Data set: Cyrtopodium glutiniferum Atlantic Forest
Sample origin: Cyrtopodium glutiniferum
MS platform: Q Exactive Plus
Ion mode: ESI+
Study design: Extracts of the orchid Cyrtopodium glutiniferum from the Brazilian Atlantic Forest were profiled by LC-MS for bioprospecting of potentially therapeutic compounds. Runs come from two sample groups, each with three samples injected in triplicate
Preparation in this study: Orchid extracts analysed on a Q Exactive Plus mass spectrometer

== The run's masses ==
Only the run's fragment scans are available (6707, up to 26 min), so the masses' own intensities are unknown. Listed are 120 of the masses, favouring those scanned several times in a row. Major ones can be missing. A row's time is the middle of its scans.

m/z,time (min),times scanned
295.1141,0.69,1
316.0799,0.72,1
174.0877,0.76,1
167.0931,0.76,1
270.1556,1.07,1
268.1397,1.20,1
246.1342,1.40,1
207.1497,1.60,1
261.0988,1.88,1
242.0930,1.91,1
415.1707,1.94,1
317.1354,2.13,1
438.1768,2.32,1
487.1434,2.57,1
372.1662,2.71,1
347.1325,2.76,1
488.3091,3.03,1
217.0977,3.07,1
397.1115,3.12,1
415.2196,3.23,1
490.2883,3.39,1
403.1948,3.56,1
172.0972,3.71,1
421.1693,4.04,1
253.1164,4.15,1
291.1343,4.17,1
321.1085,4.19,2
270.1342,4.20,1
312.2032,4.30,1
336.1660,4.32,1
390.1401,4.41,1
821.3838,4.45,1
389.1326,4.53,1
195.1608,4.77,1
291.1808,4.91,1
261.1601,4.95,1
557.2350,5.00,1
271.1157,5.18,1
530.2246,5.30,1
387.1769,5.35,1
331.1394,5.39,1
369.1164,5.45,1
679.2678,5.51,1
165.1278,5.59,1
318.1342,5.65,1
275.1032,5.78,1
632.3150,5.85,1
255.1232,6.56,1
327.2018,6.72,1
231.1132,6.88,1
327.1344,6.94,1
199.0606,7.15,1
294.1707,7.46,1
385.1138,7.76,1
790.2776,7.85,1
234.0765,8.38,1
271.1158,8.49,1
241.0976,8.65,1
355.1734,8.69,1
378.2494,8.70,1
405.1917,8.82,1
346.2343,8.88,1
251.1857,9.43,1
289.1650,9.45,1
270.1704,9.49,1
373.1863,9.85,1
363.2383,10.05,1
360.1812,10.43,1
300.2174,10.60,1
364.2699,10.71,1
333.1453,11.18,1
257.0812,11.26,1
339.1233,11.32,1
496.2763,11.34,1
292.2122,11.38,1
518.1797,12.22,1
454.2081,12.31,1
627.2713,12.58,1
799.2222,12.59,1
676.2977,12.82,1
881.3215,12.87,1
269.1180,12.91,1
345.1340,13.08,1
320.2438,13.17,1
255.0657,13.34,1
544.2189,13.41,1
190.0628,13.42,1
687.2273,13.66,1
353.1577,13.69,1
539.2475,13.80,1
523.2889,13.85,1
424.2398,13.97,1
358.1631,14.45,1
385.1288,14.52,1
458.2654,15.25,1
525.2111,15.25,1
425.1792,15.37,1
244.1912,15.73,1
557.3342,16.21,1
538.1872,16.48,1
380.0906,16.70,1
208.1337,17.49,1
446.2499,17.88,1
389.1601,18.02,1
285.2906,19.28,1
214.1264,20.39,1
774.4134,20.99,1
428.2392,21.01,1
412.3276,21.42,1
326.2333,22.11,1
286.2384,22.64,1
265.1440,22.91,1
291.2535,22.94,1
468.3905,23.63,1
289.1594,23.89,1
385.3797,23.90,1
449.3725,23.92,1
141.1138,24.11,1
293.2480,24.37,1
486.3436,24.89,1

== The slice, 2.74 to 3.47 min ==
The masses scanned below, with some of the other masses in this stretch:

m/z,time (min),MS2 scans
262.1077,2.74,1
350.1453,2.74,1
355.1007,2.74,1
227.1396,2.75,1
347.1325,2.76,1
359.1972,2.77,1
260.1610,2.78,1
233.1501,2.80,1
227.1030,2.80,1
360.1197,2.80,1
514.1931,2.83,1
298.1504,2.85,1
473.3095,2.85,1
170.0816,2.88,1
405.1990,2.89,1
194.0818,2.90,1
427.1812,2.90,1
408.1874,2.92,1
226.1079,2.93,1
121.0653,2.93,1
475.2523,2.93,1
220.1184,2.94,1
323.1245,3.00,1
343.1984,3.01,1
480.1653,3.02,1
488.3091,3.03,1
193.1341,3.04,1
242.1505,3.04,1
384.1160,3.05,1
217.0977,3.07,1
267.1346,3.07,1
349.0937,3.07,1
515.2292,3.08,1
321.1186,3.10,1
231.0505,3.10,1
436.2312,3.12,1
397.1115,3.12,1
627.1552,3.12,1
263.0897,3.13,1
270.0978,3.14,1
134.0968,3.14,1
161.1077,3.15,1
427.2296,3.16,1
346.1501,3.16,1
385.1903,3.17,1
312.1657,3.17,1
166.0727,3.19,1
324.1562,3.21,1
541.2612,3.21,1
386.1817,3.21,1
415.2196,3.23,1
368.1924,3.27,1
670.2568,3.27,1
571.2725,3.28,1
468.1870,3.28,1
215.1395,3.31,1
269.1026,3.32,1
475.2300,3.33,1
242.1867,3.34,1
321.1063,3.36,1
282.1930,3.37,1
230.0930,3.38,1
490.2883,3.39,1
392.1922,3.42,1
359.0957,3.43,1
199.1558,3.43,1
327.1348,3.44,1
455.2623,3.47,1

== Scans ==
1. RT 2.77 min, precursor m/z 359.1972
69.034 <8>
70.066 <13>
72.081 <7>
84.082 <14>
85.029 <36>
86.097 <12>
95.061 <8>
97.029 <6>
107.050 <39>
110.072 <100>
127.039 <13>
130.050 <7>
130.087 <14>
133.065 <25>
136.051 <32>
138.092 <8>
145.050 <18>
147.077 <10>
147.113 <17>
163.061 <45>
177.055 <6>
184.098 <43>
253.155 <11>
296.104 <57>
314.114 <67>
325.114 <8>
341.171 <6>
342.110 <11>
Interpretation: Fragments with one fitting formula: 147.113 C6H15N2O2+, 147.077 C5H11N2O3+, 133.065 C9H9O+, 130.087 C6H12NO2+, 130.050 C5H8NO3+, 127.039 C6H7O3+, 110.072 C5H8N3+, 107.050 C7H7O+, 97.029 C5H5O2+, 95.061 C5H7N2+, 86.097 C5H12N+, 85.029 C4H5O2+, 84.082 C5H10N+, 72.081 C4H10N+, 70.066 C4H8N+, 69.034 C4H5O+. No confident formula. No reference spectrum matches.

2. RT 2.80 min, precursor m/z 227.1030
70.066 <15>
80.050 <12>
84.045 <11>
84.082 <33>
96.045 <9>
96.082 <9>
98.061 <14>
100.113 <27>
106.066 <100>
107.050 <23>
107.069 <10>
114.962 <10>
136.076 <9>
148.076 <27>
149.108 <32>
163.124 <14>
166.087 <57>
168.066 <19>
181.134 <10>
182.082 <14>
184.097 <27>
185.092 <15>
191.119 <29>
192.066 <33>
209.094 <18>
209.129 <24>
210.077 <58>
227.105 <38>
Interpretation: Likely formula C10H14N2O4 ([M+H]+, ion C10H15N2O4+). Estimated probability 0.78.
Assigned peaks: m/z 70.066 C4H8N+ | m/z 80.050 C5H6N+ | m/z 84.045 C4H6NO+ | m/z 84.082 C5H10N+ | m/z 96.045 C5H6NO+ | m/z 96.082 C6H10N+ | m/z 98.061 C5H8NO+ | m/z 106.066 C7H8N+ | m/z 107.050 C7H7O+ | m/z 136.076 C8H10NO+ | m/z 148.076 C9H10NO+ | m/z 149.108 C9H13N2+ | m/z 166.087 C9H12NO2+ | m/z 168.066 C8H10NO3+ | m/z 182.082 C9H12NO3+ | m/z 184.097 C9H14NO3+ | m/z 192.066 C10H10NO3+ | m/z 209.094 C10H13N2O3+ | m/z 210.077 C10H12NO4+ | m/z 227.105 C10H15N2O4+ (precursor)
Possible structures for C10H14N2O4 [M+H]+ (probability): Porphobilinogen, NCc1[nH]cc(CCC(=O)O)c1CC(=O)O 9% | 5-amino-2-(furan-2-ylmethylamino)-5-oxopentanoic acid, NC(=O)CCC(NCc1ccco1)C(=O)O 4% | something else 87%

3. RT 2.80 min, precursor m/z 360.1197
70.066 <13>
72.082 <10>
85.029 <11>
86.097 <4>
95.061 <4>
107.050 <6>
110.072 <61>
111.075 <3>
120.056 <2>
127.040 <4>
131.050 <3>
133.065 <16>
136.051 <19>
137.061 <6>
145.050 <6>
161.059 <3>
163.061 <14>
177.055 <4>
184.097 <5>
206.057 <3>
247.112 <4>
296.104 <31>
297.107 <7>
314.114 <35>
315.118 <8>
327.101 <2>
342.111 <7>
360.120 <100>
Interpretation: Likely formula C17H17N3O6 ([M+H]+, ion C17H18N3O6+). Estimated probability 0.87. Likely class: Carboxylic acids and derivatives.
Assigned peaks: m/z 70.066 C4H8N+ | m/z 72.082 C4H10N+ | m/z 85.029 C4H5O2+ | m/z 86.097 C5H12N+ | m/z 95.061 C5H7N2+ | m/z 107.050 C7H7O+ | m/z 110.072 C5H8N3+ | m/z 120.056 C6H6N3+ | m/z 127.040 C6H7O3+ | m/z 131.050 C9H7O+ | m/z 133.065 C9H9O+ | m/z 136.051 C6H6N3O+ | m/z 137.061 C8H9O2+ | m/z 145.050 C6H9O4+ | m/z 163.061 C6H11O5+ | m/z 177.055 C10H9O3+ | m/z 184.097 C9H14NO3+ | m/z 206.057 C9H8N3O3+ | m/z 296.104 C16H14N3O3+ | m/z 314.114 C16H16N3O4+ | m/z 342.111 C17H16N3O5+ | m/z 360.120 C17H18N3O6+ (precursor)

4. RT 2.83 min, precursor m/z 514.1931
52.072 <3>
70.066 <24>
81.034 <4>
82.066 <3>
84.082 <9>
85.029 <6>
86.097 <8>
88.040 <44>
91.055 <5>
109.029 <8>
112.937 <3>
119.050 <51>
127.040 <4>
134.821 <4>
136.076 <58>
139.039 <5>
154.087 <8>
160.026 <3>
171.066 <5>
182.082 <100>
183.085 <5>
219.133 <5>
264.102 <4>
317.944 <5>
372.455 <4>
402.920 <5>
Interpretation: The ion is best explained as C23H32NO12+.
Assigned peaks: m/z 81.034 C5H5O+ | m/z 85.029 C4H5O2+ | m/z 91.055 C7H7+ | m/z 109.029 C6H5O2+ | m/z 119.050 C8H7O+ | m/z 139.039 C7H7O3+ | m/z 154.087 C8H12NO2+ | m/z 171.066 C8H11O4+ | m/z 182.082 C9H12NO3+

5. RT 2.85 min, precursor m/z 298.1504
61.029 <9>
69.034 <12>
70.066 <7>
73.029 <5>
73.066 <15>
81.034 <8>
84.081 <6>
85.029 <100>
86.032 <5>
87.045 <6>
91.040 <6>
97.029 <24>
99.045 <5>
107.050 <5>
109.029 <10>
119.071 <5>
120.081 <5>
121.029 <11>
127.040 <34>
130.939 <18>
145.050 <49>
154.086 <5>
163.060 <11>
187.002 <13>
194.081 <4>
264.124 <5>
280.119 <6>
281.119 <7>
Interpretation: Likely formula C11H20O8 ([M+NH4]+, ion C11H24NO8+). Estimated probability 0.96. Likely class: Fatty Acyls.
Assigned peaks: m/z 61.029 C2H5O2+ | m/z 69.034 C4H5O+ | m/z 73.029 C3H5O2+ | m/z 73.066 C4H9O+ | m/z 81.034 C5H5O+ | m/z 85.029 C4H5O2+ | m/z 87.045 C4H7O2+ | m/z 91.040 C3H7O3+ | m/z 97.029 C5H5O2+ | m/z 99.045 C5H7O2+ | m/z 107.050 C7H7O+ | m/z 109.029 C6H5O2+ | m/z 119.071 C5H11O3+ | m/z 121.029 C7H5O2+ | m/z 127.040 C6H7O3+ | m/z 145.050 C6H9O4+ | m/z 154.086 C8H12NO2+ | m/z 163.060 C6H11O5+ | m/z 194.081 C10H12NO3+

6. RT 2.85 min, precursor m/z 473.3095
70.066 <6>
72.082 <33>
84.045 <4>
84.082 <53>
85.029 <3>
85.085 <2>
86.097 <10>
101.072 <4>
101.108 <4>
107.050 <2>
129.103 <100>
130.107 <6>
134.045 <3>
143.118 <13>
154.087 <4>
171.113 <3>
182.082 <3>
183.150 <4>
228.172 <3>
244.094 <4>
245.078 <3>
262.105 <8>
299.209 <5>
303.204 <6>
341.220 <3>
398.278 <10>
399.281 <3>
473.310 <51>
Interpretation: Likely formula C21H40N6O6 ([M+H]+, ion C21H41N6O6+). Estimated probability 0.99. Likely class: Polypeptides.
Assigned peaks: m/z 70.066 C4H8N+ | m/z 72.082 C4H10N+ | m/z 84.045 C4H6NO+ | m/z 84.082 C5H10N+ | m/z 86.097 C5H12N+ | m/z 129.103 C6H13N2O+ | m/z 143.118 C7H15N2O+ | m/z 262.105 C9H16N3O6+ | m/z 299.209 C14H27N4O3+ | m/z 303.204 C13H27N4O4+ | m/z 398.278 C19H36N5O4+ | m/z 473.310 C21H41N6O6+ (precursor)

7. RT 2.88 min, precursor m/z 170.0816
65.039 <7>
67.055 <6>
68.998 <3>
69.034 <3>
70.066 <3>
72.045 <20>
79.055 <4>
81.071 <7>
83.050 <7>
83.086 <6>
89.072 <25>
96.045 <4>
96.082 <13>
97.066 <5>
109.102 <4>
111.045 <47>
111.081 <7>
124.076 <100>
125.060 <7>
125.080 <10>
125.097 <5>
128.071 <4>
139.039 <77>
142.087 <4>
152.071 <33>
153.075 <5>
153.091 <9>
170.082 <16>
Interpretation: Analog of Penicillic acid (C=C(C)C(=O)C(=CC(=O)O)OC); mass difference -0.9840, +HN -O. Likely C8H11NO3, observed as [M+H]+. The link is tentative.
Assigned peaks: m/z 65.039 C5H5+ | m/z 67.055 C5H7+ | m/z 69.034 C4H5O+ | m/z 70.066 C4H8N+ | m/z 72.045 C3H6NO+ | m/z 79.055 C6H7+ | m/z 81.071 C6H9+ | m/z 83.050 C5H7O+ | m/z 83.086 C6H11+ | m/z 96.082 C6H10N+ | m/z 97.066 C6H9O+ | m/z 111.045 C6H7O2+ | m/z 124.076 C7H10NO+ | m/z 125.060 C7H9O2+ | m/z 128.071 C6H10NO2+ | m/z 139.039 C7H7O3+ | m/z 142.087 C7H12NO2+ | m/z 152.071 C8H10NO2+ | m/z 170.082 C8H12NO3+ (precursor)

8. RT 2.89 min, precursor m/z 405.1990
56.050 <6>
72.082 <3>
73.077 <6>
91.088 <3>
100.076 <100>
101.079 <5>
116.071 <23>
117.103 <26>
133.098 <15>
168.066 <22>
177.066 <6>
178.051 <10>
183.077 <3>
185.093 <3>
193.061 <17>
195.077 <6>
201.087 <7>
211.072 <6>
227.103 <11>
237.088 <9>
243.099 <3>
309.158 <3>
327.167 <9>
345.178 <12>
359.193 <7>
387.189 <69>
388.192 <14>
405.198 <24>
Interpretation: Likely formula C16H28N4O8 ([M+H]+, ion C16H29N4O8+). Estimated probability 0.99.
Assigned peaks: m/z 56.050 C3H6N+ | m/z 73.077 C3H9N2+ | m/z 100.076 C5H10NO+ | m/z 116.071 C5H10NO2+ | m/z 117.103 C5H13N2O+ | m/z 133.098 C5H13N2O2+ | m/z 168.066 C8H10NO3+ | m/z 177.066 C9H9N2O2+ | m/z 178.051 C9H8NO3+ | m/z 193.061 C9H9N2O3+ | m/z 195.077 C9H11N2O3+ | m/z 201.087 C8H13N2O4+ | m/z 211.072 C9H11N2O4+ | m/z 227.103 C10H15N2O4+ | m/z 327.167 C14H23N4O5+ | m/z 345.178 C14H25N4O6+ | m/z 387.189 C16H27N4O7+ | m/z 405.198 C16H29N4O8+ (precursor)
Possible structures for C16H28N4O8 [M+H]+ (probability): CC(=O)NCCCNC(=O)CC(O)(CC(=O)NCCCN(O)C(C)=O)C(=O)O 52% | something else 48%

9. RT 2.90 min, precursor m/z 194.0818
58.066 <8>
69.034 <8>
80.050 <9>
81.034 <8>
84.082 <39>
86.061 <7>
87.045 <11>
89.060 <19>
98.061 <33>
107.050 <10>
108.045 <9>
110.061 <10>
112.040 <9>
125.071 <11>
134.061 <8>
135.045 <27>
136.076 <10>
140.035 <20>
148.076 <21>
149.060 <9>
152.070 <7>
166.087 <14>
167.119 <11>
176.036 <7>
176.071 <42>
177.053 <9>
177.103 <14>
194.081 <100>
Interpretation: Ion formula C10H12NO3+; adduct and structure open. Estimated probability 1.00.
Assigned peaks: m/z 58.066 C3H8N+ | m/z 69.034 C4H5O+ | m/z 80.050 C5H6N+ | m/z 81.034 C5H5O+ | m/z 86.061 C4H8NO+ | m/z 87.045 C4H7O2+ | m/z 89.060 C4H9O2+ | m/z 98.061 C5H8NO+ | m/z 107.050 C7H7O+ | m/z 108.045 C6H6NO+ | m/z 110.061 C6H8NO+ | m/z 112.040 C5H6NO2+ | m/z 134.061 C8H8NO+ | m/z 135.045 C8H7O2+ | m/z 136.076 C8H10NO+ | m/z 140.035 C6H6NO3+ | m/z 148.076 C9H10NO+ | m/z 149.060 C9H9O2+ | m/z 166.087 C9H12NO2+ | m/z 176.071 C10H10NO2+ | m/z 194.081 C10H12NO3+ (precursor)

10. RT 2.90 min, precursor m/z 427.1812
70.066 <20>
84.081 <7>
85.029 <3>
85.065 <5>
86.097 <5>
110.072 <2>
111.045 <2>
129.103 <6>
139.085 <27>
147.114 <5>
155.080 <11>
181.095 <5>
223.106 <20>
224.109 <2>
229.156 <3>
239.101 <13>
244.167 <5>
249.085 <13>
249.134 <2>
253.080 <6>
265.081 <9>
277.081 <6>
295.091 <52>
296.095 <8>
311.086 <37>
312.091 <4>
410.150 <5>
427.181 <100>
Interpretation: Comes out with scan 8, and together they fit one molecule, C16H28N4O8, as [M+H]+ there and [M+Na]+ here. [M+Na]+ of C16H28N4O8; a weak lead is CC(=O)NCCCNC(=O)CC(O)(CC(=O)NCCCN(O)C(C)=O)C(=O)O or something close to it. Estimated probability 0.51.
Assigned peaks: m/z 70.066 C4H8N+ | m/z 84.081 C5H10N+ | m/z 85.029 C4H5O2+ | m/z 85.065 C5H9O+ | m/z 86.097 C5H12N+ | m/z 129.103 C6H13N2O+ | m/z 139.085 C5H12N2NaO+ | m/z 147.114 C6H15N2O2+ | m/z 155.080 C5H12N2NaO2+ | m/z 181.095 C7H14N2NaO2+ | m/z 229.156 C11H21N2O3+ | m/z 244.167 C11H22N3O3+ | m/z 253.080 C6H13N4O7+ | m/z 265.081 C10H14N2NaO5+ | m/z 277.081 C11H14N2NaO5+ | m/z 311.086 C11H16N2NaO7+ | m/z 427.181 C16H28N4NaO8+ (precursor)
Possible structures for C16H28N4O8 [M+Na]+ (probability): CC(=O)NCCCNC(=O)CC(O)(CC(=O)NCCCN(O)C(C)=O)C(=O)O 27% | something else 73%

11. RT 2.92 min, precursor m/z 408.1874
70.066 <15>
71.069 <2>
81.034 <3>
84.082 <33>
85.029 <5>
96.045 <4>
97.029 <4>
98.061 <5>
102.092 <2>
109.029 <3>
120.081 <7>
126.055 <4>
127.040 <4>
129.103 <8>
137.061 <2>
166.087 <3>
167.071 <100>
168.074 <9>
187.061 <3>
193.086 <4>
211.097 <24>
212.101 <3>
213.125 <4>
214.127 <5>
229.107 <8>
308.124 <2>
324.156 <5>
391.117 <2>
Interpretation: Ion formula C17H30NO10+; adduct and structure open. Estimated probability 0.98.
Assigned peaks: m/z 85.029 C4H5O2+ | m/z 97.029 C5H5O2+ | m/z 127.040 C6H7O3+ | m/z 167.071 C9H11O3+ | m/z 193.086 C11H13O3+ | m/z 211.097 C11H15O4+

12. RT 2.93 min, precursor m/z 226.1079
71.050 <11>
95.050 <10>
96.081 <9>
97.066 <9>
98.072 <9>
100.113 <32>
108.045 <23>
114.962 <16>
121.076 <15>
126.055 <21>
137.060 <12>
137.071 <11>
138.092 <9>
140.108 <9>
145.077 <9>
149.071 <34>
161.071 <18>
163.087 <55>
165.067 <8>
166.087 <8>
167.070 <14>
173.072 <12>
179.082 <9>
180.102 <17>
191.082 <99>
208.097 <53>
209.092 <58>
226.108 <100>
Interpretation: Tentative composition C11H16NO4+. Much of the strong signal is not assigned to this ion.

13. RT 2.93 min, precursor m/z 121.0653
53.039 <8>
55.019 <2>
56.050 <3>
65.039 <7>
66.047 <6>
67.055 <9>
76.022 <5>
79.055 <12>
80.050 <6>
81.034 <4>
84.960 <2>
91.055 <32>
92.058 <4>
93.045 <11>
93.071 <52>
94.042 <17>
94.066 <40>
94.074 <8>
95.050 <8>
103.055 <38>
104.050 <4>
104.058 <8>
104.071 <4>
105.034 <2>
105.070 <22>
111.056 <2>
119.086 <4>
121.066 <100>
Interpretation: Ion formula C8H9O+; adduct and structure open. Estimated probability 1.00.
Assigned peaks: m/z 53.039 C4H5+ | m/z 65.039 C5H5+ | m/z 67.055 C5H7+ | m/z 79.055 C6H7+ | m/z 81.034 C5H5O+ | m/z 91.055 C7H7+ | m/z 93.071 C7H9+ | m/z 94.042 C6H6O+• | m/z 95.050 C6H7O+ | m/z 103.055 C8H7+ | m/z 121.066 C8H9O+ (precursor)

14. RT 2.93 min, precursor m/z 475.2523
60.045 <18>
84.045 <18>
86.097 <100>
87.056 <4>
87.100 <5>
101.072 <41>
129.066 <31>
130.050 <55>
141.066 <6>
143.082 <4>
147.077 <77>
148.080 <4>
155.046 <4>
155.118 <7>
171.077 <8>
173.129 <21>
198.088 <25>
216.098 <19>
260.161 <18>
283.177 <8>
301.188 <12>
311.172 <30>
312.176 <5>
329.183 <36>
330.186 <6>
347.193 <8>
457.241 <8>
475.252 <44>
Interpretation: Likely formula C19H34N6O8 ([M+H]+, ion C19H35N6O8+). Estimated probability 0.99.
Assigned peaks: m/z 60.045 C2H6NO+ | m/z 84.045 C4H6NO+ | m/z 86.097 C5H12N+ | m/z 87.056 C3H7N2O+ | m/z 101.072 C4H9N2O+ | m/z 129.066 C5H9N2O2+ | m/z 130.050 C5H8NO3+ | m/z 141.066 C6H9N2O2+ | m/z 143.082 C6H11N2O2+ | m/z 147.077 C5H11N2O3+ | m/z 155.046 C6H7N2O3+ | m/z 155.118 C8H15N2O+ | m/z 171.077 C7H11N2O3+ | m/z 173.129 C8H17N2O2+ | m/z 198.088 C8H12N3O3+ | m/z 216.098 C6H12N6O3+• | m/z 283.177 C12H27O7+ | m/z 301.188 C13H25N4O4+ | m/z 311.172 C13H27O8+ | m/z 329.183 C14H25N4O5+ | m/z 347.193 C14H27N4O6+ | m/z 475.252 C19H35N6O8+ (precursor)

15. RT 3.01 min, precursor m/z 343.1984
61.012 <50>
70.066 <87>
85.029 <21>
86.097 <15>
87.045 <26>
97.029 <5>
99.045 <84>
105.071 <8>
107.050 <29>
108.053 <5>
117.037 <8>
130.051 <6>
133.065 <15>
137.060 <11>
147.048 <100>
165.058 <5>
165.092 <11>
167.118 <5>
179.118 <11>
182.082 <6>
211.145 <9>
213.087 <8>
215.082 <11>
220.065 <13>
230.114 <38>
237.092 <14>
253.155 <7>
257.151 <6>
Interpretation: Fragments with one fitting formula: 130.051 C5H8NO3+, 107.050 C7H7O+, 105.071 C8H9+, 99.045 C5H7O2+, 97.029 C5H5O2+, 87.045 C4H7O2+, 86.097 C5H12N+, 85.029 C4H5O2+, 70.066 C4H8N+. No confident formula. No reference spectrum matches.

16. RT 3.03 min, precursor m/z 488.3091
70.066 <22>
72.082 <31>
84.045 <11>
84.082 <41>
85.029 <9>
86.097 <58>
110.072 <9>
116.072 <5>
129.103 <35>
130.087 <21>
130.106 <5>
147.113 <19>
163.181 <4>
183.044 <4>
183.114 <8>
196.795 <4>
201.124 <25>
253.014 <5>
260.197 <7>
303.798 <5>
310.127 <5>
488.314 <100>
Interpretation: Fragments with one fitting formula: 147.113 C6H15N2O2+, 130.087 C6H12NO2+, 129.103 C6H13N2O+, 110.072 C5H8N3+, 86.097 C5H12N+, 85.029 C4H5O2+, 84.082 C5H10N+, 84.045 C4H6NO+, 72.082 C4H10N+, 70.066 C4H8N+. Candidate ion formulas, none certain: C22H42N5O7+ 0.15. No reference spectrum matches.

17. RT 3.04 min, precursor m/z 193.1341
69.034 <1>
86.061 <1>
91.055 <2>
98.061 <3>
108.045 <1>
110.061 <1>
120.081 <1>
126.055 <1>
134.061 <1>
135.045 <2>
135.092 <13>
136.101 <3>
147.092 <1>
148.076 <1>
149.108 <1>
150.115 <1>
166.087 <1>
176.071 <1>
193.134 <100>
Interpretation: Likely formula C11H16N2O ([M+H]+, ion C11H17N2O+). Estimated probability 0.74.
Assigned peaks: m/z 69.034 C4H5O+ | m/z 86.061 C4H8NO+ | m/z 91.055 C7H7+ | m/z 98.061 C5H8NO+ | m/z 108.045 C6H6NO+ | m/z 110.061 C6H8NO+ | m/z 120.081 C8H10N+ | m/z 134.061 C8H8NO+ | m/z 135.092 C8H11N2+ | m/z 136.101 C8H12N2+• | m/z 147.092 C9H11N2+ | m/z 148.076 C9H10NO+ | m/z 149.108 C9H13N2+ | m/z 193.134 C11H17N2O+ (precursor)
Possible structures (probability): 4-(3,5,6-trimethylpyrazin-2-yl)butan-2-one, CC(=O)CCc1nc(C)c(C)nc1C as [M+H]+ 20% | 4-[6-(dimethylamino)-3-pyridinyl]butan-2-one, CC(=O)CCc1ccc(N(C)C)nc1 as [M+H]+ 7% | (4-acetamidophenyl)-trimethylazanium, CC(=O)Nc1ccc([N+](C)(C)C)cc1 as [M]+ 6% | something else 67%

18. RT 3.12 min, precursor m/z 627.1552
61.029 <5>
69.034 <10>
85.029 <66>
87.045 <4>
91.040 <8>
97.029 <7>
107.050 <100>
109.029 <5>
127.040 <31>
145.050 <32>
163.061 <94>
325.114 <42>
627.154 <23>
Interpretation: Fragments with one fitting formula: 127.040 C6H7O3+, 107.050 C7H7O+, 97.029 C5H5O2+, 91.040 C3H7O3+, 85.029 C4H5O2+, 69.034 C4H5O+, 61.029 C2H5O2+. No confident formula. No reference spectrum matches.

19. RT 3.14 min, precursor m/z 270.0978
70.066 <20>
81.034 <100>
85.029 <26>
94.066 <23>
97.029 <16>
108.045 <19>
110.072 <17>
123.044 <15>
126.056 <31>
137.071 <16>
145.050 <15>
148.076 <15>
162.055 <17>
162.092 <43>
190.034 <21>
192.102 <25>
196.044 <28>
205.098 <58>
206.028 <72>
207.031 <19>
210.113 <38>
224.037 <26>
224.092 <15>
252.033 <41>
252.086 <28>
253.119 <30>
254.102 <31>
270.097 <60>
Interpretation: Tentative composition C12H16NO6+. Estimated probability 0.84.
Assigned peaks: m/z 70.066 C4H8N+ | m/z 81.034 C5H5O+ | m/z 85.029 C4H5O2+ | m/z 94.066 C6H8N+ | m/z 97.029 C5H5O2+ | m/z 108.045 C6H6NO+ | m/z 123.044 C7H7O2+ | m/z 126.056 C6H8NO2+ | m/z 145.050 C6H9O4+ | m/z 148.076 C9H10NO+ | m/z 162.055 C9H8NO2+ | m/z 162.092 C10H12NO+ | m/z 192.102 C11H14NO2+ | m/z 270.097 C12H16NO6+ (precursor)

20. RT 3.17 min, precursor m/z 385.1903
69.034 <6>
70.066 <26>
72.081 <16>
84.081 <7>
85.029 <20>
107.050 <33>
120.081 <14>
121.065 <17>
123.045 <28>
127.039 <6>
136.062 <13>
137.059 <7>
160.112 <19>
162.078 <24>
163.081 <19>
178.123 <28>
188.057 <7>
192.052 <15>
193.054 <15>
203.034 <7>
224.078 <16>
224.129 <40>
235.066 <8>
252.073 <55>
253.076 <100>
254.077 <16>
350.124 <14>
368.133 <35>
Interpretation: Fragments with one fitting formula: 162.078 C7H8N5+, 136.062 C5H6N5+, 127.039 C6H7O3+, 123.045 C7H7O2+, 121.065 C8H9O+, 120.081 C8H10N+, 107.050 C7H7O+, 85.029 C4H5O2+, 84.081 C5H10N+, 72.081 C4H10N+, 70.066 C4H8N+, 69.034 C4H5O+. No confident formula. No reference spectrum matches.

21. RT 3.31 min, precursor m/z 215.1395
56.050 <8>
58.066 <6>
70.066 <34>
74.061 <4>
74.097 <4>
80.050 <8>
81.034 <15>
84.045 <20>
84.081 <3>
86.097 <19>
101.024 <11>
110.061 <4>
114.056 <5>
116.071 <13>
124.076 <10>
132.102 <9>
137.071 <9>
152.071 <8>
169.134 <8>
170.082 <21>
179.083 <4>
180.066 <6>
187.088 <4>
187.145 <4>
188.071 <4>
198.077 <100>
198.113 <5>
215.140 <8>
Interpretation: Tentative composition C10H19N2O3+. Estimated probability 0.86.
Assigned peaks: m/z 56.050 C3H6N+ | m/z 58.066 C3H8N+ | m/z 70.066 C4H8N+ | m/z 80.050 C5H6N+ | m/z 81.034 C5H5O+ | m/z 84.045 C4H6NO+ | m/z 86.097 C5H12N+ | m/z 101.024 C4H5O3+ | m/z 114.056 C5H8NO2+ | m/z 116.071 C5H10NO2+ | m/z 124.076 C7H10NO+ | m/z 132.102 C6H14NO2+ | m/z 137.071 C7H9N2O+ | m/z 152.071 C8H10NO2+ | m/z 169.134 C9H17N2O+ | m/z 170.082 C8H12NO3+ | m/z 198.113 C10H16NO3+ | m/z 215.140 C10H19N2O3+ (precursor)

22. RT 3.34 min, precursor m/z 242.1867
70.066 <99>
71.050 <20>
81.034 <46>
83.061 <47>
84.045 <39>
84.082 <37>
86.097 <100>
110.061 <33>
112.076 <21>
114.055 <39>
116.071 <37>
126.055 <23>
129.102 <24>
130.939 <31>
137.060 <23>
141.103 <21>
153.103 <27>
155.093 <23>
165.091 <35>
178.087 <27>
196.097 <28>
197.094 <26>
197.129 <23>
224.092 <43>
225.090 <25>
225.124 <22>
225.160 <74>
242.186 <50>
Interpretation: Losses from the precursor: NH3 to 225.160, C2H7N to 197.129. Candidate ion formulas, none certain: C12H24N3O2+ 0.87. The first would be C12H23N3O2 as [M+H]+. If C12H24N3O2+: fragments: 225.160 C12H21N2O2+, 197.129 C10H17N2O2+, 153.103 C8H13N2O+, 141.103 C7H13N2O+, 129.102 C6H13N2O+, 126.055 C6H8NO2+, 116.071 C5H10NO2+, 114.055 C5H8NO2+, 112.076 C6H10NO+, 110.061 C6H8NO+, 86.097 C5H12N+, 84.082 C5H10N+, 84.045 C4H6NO+, 83.061 C4H7N2+, 81.034 C5H5O+, 71.050 C4H7O+, 70.066 C4H8N+. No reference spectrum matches.

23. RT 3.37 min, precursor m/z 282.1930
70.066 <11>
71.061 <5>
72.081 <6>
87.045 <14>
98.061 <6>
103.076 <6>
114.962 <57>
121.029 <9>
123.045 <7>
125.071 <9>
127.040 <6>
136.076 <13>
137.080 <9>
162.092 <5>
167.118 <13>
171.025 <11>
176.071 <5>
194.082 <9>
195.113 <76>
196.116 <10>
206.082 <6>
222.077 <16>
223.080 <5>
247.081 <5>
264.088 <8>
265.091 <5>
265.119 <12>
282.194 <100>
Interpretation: Fragments with one fitting formula: 167.118 C9H15N2O+, 125.071 C6H9N2O+, 103.076 C5H11O2+, 72.081 C4H10N+, 71.061 C3H7N2+, 70.066 C4H8N+. No confident formula. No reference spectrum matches.

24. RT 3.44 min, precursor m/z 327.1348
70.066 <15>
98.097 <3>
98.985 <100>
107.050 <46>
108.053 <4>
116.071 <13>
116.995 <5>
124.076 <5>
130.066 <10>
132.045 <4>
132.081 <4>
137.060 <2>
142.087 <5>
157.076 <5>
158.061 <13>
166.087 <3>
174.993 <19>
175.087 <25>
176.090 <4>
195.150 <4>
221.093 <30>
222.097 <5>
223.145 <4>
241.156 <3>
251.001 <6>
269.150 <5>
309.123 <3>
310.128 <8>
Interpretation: Likely formula C18H18N2O4 ([M+H]+, ion C18H19N2O4+). Estimated probability 0.92.
Assigned peaks: m/z 70.066 C4H8N+ | m/z 107.050 C7H7O+ | m/z 116.071 C5H10NO2+ | m/z 124.076 C7H10NO+ | m/z 130.066 C9H8N+ | m/z 142.087 C7H12NO2+ | m/z 157.076 C10H9N2+ | m/z 158.061 C10H8NO+ | m/z 175.087 C10H11N2O+ | m/z 221.093 C11H13N2O3+

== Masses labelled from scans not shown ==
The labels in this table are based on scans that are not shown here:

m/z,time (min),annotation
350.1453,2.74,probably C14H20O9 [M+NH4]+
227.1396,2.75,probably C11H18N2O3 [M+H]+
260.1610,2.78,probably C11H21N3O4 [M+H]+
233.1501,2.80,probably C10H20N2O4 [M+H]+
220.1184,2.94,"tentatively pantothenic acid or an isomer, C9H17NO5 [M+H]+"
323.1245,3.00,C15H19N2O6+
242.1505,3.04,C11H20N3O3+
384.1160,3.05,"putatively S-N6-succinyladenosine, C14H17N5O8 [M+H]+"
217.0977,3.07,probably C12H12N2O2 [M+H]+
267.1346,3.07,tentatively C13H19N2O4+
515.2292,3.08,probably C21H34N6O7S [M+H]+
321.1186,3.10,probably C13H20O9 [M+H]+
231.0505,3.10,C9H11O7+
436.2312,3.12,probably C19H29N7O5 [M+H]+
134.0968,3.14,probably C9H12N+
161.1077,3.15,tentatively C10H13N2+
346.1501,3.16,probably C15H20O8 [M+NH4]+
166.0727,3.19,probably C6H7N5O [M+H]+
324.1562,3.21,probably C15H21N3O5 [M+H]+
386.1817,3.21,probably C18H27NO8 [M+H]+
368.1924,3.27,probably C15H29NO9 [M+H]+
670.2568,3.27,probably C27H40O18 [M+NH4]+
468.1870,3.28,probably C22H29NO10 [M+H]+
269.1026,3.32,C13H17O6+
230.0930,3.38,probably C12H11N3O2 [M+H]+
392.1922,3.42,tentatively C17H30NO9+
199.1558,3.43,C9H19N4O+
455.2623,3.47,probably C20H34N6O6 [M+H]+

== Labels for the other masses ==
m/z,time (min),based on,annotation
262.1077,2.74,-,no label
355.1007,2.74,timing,probably [M+Na]+ of the molecule that gives 350.1453 (C14H20O9)
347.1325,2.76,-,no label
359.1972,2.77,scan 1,no label
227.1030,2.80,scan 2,probably C10H14N2O4 [M+H]+
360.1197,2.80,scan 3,probably C17H17N3O6 [M+H]+
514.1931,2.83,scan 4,C23H32NO12+
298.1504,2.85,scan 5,probably C11H20O8 [M+NH4]+
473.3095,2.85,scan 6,probably C21H40N6O6 [M+H]+
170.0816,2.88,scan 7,probably C8H11NO3 [M+H]+
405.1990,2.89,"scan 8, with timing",probably [M+H]+ of the molecule that gives 427.1812 (C16H28N4O8)
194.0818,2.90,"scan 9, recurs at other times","C10H12NO3+ (perhaps background, or a peak's tail)"
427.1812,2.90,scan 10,"tentatively CC(=O)NCCCNC(=O)CC(O)(CC(=O)NCCCN(O)C(C)=O)C(=O)O or an isomer, C16H28N4O8 [M+Na]+"
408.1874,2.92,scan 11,C17H30NO10+
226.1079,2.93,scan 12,tentatively C11H16NO4+ (the spectrum may be mixed)
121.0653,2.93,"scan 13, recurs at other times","C8H9O+ (perhaps background, or a peak's tail)"
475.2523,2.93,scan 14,probably C19H34N6O8 [M+H]+
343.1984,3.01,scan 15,no label
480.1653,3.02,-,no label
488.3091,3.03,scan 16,no label
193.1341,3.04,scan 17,probably C11H16N2O [M+H]+
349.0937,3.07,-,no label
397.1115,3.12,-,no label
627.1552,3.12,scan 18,no label
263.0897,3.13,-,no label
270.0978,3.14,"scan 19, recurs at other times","tentatively C12H16NO6+ (perhaps background, or a peak's tail)"
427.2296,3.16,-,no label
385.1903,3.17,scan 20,no label
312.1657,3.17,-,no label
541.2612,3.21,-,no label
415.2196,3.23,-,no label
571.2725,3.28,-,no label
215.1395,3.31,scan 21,tentatively C10H19N2O3+
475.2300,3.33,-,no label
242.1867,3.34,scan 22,no label
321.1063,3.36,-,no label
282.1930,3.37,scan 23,no label
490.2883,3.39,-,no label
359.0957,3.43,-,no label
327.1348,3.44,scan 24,probably C18H18N2O4 [M+H]+

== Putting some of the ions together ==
- At 2.74 min, 2 masses probably come from one molecule, C14H20O9: 350.1453 [M+NH4]+ and 355.1007 [M+Na]+.
- At 2.90 min, 2 masses probably come from one molecule, tentatively CC(=O)NCCCNC(=O)CC(O)(CC(=O)NCCCN(O)C(C)=O)C(=O)O or an isomer (C16H28N4O8): 427.1812 [M+Na]+ and 405.1990 [M+H]+.